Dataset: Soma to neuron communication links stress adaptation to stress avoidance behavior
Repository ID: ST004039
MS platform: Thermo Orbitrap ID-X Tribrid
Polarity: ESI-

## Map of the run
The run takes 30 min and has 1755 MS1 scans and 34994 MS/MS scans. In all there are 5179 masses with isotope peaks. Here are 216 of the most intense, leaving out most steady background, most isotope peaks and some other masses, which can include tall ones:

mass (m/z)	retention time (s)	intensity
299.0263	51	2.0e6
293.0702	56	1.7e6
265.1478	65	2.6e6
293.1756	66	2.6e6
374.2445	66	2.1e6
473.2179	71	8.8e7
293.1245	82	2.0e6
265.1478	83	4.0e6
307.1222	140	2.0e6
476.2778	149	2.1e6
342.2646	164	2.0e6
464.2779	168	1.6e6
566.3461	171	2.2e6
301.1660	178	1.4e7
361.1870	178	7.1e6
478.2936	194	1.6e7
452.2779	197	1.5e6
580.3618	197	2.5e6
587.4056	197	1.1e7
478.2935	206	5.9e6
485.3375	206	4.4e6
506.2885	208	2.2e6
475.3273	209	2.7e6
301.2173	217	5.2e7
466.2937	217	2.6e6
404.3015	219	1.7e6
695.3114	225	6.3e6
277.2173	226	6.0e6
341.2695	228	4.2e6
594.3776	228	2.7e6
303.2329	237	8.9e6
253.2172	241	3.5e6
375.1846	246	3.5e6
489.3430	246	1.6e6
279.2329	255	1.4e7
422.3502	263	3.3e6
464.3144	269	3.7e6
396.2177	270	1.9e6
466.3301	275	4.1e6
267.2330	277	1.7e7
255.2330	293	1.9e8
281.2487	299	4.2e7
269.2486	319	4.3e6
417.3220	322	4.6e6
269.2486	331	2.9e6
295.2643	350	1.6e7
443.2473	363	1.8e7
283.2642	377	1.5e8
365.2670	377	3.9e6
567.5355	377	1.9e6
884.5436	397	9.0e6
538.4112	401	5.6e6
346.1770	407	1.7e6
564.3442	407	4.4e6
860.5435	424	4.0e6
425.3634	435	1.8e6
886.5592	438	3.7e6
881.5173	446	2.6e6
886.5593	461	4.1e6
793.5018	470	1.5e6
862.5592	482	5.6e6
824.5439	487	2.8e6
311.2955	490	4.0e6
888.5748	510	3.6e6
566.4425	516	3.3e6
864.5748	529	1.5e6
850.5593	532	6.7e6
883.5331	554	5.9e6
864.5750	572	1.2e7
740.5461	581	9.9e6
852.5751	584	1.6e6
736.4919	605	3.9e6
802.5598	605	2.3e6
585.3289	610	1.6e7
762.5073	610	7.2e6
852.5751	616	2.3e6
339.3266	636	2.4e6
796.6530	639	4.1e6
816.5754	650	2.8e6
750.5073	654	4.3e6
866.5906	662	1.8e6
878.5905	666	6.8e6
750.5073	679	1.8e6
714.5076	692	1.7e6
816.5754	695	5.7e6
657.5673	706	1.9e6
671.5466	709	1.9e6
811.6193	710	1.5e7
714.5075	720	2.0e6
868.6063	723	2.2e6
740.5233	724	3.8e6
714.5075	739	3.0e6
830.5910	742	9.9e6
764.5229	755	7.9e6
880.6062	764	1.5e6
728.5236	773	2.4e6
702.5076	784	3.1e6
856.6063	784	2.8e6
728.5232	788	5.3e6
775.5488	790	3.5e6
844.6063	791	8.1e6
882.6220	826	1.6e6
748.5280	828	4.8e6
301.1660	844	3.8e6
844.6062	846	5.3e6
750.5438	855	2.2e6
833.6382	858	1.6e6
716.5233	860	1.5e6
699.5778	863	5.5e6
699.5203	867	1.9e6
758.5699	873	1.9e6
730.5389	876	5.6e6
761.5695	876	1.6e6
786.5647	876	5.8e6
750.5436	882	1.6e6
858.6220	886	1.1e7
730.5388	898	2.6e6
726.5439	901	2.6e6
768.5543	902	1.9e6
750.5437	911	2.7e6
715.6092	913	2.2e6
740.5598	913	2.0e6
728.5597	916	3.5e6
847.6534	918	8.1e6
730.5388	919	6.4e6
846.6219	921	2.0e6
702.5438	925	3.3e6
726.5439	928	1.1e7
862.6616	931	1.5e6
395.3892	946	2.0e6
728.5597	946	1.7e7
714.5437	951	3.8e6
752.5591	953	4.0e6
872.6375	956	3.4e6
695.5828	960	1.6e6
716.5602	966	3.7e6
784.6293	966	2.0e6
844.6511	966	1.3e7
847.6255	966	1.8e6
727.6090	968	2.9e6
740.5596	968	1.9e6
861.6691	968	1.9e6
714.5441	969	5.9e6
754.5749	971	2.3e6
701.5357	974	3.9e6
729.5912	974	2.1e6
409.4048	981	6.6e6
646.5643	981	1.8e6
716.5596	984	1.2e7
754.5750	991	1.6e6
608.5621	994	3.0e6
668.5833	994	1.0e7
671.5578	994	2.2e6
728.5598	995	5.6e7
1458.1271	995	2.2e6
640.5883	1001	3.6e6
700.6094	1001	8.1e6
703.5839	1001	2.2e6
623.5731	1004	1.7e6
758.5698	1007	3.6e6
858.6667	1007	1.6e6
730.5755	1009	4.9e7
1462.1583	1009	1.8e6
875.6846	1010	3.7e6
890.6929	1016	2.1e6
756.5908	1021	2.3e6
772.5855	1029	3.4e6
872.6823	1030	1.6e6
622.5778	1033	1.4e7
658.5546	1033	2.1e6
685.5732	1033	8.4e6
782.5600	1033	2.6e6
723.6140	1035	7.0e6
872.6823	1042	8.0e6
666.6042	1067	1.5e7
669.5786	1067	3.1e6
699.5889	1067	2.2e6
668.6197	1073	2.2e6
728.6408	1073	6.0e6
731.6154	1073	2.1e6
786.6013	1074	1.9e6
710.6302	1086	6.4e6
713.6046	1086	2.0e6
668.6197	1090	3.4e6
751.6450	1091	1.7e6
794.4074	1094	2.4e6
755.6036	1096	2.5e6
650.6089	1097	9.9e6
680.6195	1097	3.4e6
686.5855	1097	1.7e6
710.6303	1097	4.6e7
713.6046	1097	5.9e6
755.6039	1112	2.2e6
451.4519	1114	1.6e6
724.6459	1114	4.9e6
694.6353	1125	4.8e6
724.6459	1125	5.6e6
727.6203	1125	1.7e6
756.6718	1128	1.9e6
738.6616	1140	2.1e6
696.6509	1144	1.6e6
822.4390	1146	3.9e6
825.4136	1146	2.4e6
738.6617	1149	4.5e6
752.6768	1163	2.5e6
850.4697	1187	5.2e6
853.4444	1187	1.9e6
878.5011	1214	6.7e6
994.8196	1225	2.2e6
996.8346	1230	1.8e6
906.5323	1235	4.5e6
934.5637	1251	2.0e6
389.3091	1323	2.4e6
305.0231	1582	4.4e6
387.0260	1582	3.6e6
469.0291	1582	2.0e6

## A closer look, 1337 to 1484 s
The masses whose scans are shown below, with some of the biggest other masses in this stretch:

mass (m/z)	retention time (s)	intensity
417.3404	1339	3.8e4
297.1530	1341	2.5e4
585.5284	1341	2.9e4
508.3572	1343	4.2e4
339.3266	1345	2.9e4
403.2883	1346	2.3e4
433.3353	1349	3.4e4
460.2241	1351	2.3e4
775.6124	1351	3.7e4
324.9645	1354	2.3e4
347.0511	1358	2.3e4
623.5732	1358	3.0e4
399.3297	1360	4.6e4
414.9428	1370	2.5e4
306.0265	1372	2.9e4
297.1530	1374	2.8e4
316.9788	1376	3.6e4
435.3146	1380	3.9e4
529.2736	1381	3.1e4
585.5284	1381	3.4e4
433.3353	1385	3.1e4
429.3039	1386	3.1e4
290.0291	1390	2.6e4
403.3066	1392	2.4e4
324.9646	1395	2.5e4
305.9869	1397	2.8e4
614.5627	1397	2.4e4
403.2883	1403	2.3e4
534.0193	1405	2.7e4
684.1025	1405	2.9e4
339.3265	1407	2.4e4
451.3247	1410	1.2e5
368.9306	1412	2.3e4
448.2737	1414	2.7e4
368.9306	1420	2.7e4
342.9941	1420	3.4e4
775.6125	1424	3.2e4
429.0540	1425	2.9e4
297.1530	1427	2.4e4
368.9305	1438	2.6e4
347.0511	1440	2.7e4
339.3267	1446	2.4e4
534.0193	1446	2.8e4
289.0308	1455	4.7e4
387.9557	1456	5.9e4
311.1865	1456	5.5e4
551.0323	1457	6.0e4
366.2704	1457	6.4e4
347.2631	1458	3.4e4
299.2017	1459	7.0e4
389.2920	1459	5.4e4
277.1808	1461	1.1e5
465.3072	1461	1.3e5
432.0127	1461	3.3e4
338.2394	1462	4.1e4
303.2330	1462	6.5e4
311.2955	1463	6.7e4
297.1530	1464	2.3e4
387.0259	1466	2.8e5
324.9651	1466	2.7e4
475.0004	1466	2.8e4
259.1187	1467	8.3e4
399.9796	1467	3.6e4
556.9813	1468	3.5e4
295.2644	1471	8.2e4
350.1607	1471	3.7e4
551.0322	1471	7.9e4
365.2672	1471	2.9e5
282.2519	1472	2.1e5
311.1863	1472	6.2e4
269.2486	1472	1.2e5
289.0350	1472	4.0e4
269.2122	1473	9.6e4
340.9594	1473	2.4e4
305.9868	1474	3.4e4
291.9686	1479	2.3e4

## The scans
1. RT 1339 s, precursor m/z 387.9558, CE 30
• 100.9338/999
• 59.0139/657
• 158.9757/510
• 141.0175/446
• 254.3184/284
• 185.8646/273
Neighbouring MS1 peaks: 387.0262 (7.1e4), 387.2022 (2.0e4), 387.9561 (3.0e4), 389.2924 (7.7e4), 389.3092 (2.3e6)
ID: Reads as inorganic or metal-containing ion. The spectrum may be mixed.

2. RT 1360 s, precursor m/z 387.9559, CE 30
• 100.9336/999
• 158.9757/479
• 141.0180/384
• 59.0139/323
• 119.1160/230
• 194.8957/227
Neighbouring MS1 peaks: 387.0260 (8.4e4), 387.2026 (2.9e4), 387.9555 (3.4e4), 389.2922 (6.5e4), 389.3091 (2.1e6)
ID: Reads as inorganic or metal-containing ion. The spectrum may be mixed.

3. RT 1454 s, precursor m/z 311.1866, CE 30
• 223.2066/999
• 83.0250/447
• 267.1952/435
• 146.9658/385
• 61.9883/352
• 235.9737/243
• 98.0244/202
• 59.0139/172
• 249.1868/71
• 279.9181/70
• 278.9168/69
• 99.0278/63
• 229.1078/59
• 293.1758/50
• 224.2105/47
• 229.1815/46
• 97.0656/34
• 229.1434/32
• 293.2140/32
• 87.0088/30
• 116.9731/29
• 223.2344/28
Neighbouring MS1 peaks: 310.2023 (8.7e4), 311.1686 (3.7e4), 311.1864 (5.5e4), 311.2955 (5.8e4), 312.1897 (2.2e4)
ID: Tentative composition C17H27O5-. The spectrum may be mixed.

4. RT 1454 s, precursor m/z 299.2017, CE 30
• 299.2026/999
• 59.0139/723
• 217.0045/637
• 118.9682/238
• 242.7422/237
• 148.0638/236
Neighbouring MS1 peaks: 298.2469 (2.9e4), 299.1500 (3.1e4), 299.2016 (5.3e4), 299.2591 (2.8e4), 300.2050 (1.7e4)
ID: Tentative composition C20H27O2-. A better scan would help confirm this. The spectrum may be mixed.

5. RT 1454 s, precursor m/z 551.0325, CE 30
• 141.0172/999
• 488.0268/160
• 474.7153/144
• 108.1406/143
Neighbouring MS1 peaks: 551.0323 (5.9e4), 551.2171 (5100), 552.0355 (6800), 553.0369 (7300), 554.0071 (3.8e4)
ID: Likely salt cluster ion: C14H21O14Na6-. A better scan would help confirm this.

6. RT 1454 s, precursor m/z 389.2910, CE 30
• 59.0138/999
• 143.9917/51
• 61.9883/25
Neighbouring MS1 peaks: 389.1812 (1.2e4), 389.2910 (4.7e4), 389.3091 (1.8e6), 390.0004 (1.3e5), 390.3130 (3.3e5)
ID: Tentative composition C21H41O6-. The spectrum may be mixed.
Annotated peaks: 59.0138 C2H3O2-

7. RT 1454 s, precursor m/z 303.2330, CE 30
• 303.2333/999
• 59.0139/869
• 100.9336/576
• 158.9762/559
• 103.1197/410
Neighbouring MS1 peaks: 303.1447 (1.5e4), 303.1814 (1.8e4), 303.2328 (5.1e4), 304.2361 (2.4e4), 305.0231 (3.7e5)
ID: Tentative composition C20H31O2-. A better scan would help confirm this. The spectrum may be mixed.

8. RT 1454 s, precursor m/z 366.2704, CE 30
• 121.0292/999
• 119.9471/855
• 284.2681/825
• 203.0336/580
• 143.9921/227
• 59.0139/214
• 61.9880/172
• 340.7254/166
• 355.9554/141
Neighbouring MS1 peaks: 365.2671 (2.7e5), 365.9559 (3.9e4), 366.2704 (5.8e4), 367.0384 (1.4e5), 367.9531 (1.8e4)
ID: Not annotated. The spectrum may be mixed.

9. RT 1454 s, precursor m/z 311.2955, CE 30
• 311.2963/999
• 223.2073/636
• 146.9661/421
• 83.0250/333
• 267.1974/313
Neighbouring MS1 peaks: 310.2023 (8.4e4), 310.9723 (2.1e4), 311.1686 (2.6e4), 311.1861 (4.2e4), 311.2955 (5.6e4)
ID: Composition C20H39O2-; not identified further. The spectrum may be mixed.

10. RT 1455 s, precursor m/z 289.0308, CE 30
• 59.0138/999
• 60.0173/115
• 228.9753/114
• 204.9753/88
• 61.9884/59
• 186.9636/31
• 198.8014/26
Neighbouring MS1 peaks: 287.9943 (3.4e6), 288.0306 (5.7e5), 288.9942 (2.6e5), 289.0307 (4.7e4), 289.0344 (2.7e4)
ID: Tentative formulas, best first: C9H9N2O9-, score 0.27. The spectrum may be mixed.

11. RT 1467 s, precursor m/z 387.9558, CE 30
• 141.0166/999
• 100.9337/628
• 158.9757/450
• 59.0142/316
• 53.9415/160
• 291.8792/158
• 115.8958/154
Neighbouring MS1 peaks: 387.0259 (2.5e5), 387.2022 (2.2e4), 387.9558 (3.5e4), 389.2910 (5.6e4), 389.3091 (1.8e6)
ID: Reads as inorganic or metal-containing ion. A better scan would help confirm this. The spectrum may be mixed.

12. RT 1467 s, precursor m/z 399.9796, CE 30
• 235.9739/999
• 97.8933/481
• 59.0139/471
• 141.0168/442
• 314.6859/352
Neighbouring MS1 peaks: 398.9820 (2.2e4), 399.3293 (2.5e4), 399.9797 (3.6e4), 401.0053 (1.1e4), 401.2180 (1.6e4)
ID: Reads as inorganic or metal-containing ion. The spectrum may be mixed.

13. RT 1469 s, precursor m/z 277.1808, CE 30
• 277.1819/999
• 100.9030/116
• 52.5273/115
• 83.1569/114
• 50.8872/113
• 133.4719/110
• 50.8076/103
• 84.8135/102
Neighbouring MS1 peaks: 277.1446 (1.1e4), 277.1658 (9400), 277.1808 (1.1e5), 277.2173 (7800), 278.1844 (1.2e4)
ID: Tentative composition C17H25O3-. A better scan would help confirm this.

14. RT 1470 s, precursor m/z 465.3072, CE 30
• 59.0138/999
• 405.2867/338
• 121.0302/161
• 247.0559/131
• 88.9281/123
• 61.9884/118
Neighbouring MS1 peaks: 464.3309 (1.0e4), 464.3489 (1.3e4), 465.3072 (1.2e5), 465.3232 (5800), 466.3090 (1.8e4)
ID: Mass differences fit C2H4O2 to 405.2867. Tentative formulas, best first: C23H45O9-, score 0.23.

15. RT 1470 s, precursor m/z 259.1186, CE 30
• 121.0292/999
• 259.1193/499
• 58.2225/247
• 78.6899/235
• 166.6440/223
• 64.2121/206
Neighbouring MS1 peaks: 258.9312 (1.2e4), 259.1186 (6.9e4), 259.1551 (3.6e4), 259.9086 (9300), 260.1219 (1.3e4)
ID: Composition C12H19O6-; not identified further. A better scan would help confirm this.
Annotated peaks: 259.1193 C12H19O6- (precursor) | 121.0292 C7H5O2-

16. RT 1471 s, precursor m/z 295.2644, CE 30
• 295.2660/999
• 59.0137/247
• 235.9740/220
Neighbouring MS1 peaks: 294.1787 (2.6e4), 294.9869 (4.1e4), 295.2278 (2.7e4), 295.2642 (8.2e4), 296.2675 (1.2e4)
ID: Tentative composition C19H35O2-. A better scan would help confirm this. The spectrum may be mixed.
Annotated peaks: 295.2660 C19H35O2- (precursor) | 59.0137 C2H3O2-

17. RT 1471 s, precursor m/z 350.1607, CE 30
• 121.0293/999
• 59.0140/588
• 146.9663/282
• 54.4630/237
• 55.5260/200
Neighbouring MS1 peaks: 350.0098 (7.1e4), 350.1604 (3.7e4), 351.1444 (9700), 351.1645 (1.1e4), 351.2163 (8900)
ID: Tentative composition C18H24NO6-. A better scan would help confirm this. The spectrum may be mixed.
Annotated peaks: 121.0293 C7H5O2- | 59.0140 C2H3O2-

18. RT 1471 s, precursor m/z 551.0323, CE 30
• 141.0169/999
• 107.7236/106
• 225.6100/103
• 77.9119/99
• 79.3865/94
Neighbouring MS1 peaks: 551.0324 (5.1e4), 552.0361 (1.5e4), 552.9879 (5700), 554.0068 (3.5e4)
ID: Likely salt cluster ion: C14H21O14Na6-. A better scan would help confirm this.

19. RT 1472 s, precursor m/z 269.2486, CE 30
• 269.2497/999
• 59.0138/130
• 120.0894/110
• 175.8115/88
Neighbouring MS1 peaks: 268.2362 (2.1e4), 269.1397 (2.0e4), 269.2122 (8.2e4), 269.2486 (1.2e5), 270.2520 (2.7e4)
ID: Composition C17H33O2-; not identified further. A better scan would help confirm this. The spectrum may be mixed.

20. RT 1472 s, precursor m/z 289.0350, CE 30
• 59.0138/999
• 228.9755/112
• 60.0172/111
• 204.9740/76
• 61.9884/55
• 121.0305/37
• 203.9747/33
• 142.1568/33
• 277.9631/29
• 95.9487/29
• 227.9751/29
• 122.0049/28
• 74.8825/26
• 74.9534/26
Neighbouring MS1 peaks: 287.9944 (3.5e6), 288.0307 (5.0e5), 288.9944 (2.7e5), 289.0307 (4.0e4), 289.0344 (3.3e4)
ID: Tentative formulas, best first: C14H9O7-, score 0.32. The spectrum may be mixed.

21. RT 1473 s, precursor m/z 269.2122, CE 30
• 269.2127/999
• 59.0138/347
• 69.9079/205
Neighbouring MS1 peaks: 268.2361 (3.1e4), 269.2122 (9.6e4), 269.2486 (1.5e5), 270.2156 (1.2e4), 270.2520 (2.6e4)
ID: Tentative composition C16H29O3-. A better scan would help confirm this. The spectrum may be mixed.
Annotated peaks: 269.2127 C16H29O3- (precursor) | 59.0138 C2H3O2-

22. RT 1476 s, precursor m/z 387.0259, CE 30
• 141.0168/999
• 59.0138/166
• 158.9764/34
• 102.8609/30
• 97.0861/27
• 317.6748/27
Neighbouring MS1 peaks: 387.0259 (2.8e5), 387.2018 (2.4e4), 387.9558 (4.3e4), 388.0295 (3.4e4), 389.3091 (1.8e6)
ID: Likely salt cluster ion: C10H15O10Na4-.

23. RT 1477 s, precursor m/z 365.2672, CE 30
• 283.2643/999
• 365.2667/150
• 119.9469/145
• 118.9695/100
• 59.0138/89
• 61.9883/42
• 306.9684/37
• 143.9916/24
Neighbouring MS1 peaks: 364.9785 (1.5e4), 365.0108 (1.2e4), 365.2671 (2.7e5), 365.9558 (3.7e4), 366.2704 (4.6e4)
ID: Tentative composition C20H38NaO4-. Another ion of the same compound would help confirm this.
Annotated peaks: 365.2667 C20H38NaO4- (precursor) | 283.2643 C18H35O2- | 59.0138 C2H3O2-

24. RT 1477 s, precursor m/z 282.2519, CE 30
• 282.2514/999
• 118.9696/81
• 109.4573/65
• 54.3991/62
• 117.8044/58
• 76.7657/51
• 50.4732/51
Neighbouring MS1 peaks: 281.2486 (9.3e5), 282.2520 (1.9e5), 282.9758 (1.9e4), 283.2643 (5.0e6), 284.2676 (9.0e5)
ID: Tentative composition C18H33O2-. The selected precursor is its M+1 isotope peak.

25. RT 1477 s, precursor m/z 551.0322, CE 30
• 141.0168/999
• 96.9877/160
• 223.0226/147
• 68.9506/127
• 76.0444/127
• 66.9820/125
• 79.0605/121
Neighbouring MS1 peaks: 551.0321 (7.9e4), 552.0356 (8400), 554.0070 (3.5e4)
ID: Likely salt cluster ion: C14H21O14Na6-. A better scan would help confirm this.

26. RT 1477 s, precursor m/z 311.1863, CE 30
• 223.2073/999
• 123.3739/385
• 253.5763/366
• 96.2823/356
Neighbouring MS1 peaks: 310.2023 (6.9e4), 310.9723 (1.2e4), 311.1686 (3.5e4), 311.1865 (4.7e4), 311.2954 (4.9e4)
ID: Composition C17H27O5-; not identified further. A better scan would help confirm this. The spectrum may be mixed.

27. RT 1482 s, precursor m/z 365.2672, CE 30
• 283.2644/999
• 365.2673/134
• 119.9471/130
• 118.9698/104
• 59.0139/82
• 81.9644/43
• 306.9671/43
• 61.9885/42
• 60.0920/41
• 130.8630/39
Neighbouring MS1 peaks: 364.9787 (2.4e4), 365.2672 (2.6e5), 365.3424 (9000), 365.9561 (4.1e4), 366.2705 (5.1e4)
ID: Tentative composition C20H38NaO4-. Another ion of the same compound would help confirm this.
Annotated peaks: 365.2673 C20H38NaO4- (precursor) | 283.2644 C18H35O2- | 59.0139 C2H3O2-

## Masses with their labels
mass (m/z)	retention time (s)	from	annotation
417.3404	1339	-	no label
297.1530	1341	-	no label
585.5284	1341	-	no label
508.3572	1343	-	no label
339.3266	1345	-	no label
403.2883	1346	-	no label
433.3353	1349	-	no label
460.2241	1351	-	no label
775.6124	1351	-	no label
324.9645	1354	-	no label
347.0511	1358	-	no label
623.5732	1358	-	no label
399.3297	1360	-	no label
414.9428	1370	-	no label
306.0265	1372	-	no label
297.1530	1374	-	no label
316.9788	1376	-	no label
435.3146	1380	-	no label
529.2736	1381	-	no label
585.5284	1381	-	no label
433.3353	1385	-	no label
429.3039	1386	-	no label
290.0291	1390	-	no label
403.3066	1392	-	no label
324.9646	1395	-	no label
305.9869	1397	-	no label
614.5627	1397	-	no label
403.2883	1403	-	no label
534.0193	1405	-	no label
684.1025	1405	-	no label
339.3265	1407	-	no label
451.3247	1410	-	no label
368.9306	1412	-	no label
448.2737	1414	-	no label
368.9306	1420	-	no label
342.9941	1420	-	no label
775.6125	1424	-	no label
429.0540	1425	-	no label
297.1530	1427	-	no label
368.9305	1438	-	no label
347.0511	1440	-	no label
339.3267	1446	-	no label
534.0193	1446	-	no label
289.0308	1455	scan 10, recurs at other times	no label (perhaps background, or a peak's tail)
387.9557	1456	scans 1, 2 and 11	probably an inorganic or metal-containing ion
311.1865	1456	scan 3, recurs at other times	tentatively C17H27O5- (the spectrum may be mixed) (perhaps background, or a peak's tail)
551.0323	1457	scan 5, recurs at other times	probably a salt cluster ion (perhaps background, or a peak's tail)
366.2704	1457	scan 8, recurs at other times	no label (perhaps background, or a peak's tail)
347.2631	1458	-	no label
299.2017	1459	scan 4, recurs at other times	tentatively C20H27O2- (the spectrum may be mixed) (perhaps background, or a peak's tail)
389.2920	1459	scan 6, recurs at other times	tentatively C21H41O6- (the spectrum may be mixed) (perhaps background, or a peak's tail)
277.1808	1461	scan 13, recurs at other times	tentatively C17H25O3- (perhaps background, or a peak's tail)
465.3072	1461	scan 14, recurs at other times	no label (perhaps background, or a peak's tail)
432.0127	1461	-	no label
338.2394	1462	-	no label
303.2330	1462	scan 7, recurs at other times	tentatively C20H31O2- (the spectrum may be mixed) (perhaps background, or a peak's tail)
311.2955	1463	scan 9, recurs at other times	probably C20H39O2- (the spectrum may be mixed) (perhaps background, or a peak's tail)
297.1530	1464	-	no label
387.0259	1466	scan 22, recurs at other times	probably a salt cluster ion (perhaps background, or a peak's tail)
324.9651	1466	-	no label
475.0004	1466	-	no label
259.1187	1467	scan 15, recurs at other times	probably C12H19O6- (perhaps background, or a peak's tail)
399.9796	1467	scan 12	probably an inorganic or metal-containing ion
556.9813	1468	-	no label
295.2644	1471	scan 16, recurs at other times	tentatively C19H35O2- (the spectrum may be mixed) (perhaps background, or a peak's tail)
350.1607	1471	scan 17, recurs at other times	tentatively C18H24NO6- (the spectrum may be mixed) (perhaps background, or a peak's tail)
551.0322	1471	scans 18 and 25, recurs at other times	probably a salt cluster ion (perhaps background, or a peak's tail)
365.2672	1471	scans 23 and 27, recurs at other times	tentatively C20H38NaO4- (perhaps background, or a peak's tail)
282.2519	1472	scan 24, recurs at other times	perhaps an isotope peak of C18H33O2- (perhaps background, or a peak's tail)
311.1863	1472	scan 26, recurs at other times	probably C17H27O5- (the spectrum may be mixed) (perhaps background, or a peak's tail)
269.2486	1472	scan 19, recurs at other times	probably C17H33O2- (the spectrum may be mixed) (perhaps background, or a peak's tail)
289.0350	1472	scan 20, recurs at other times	no label (perhaps background, or a peak's tail)
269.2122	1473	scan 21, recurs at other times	tentatively C16H29O3- (the spectrum may be mixed) (perhaps background, or a peak's tail)
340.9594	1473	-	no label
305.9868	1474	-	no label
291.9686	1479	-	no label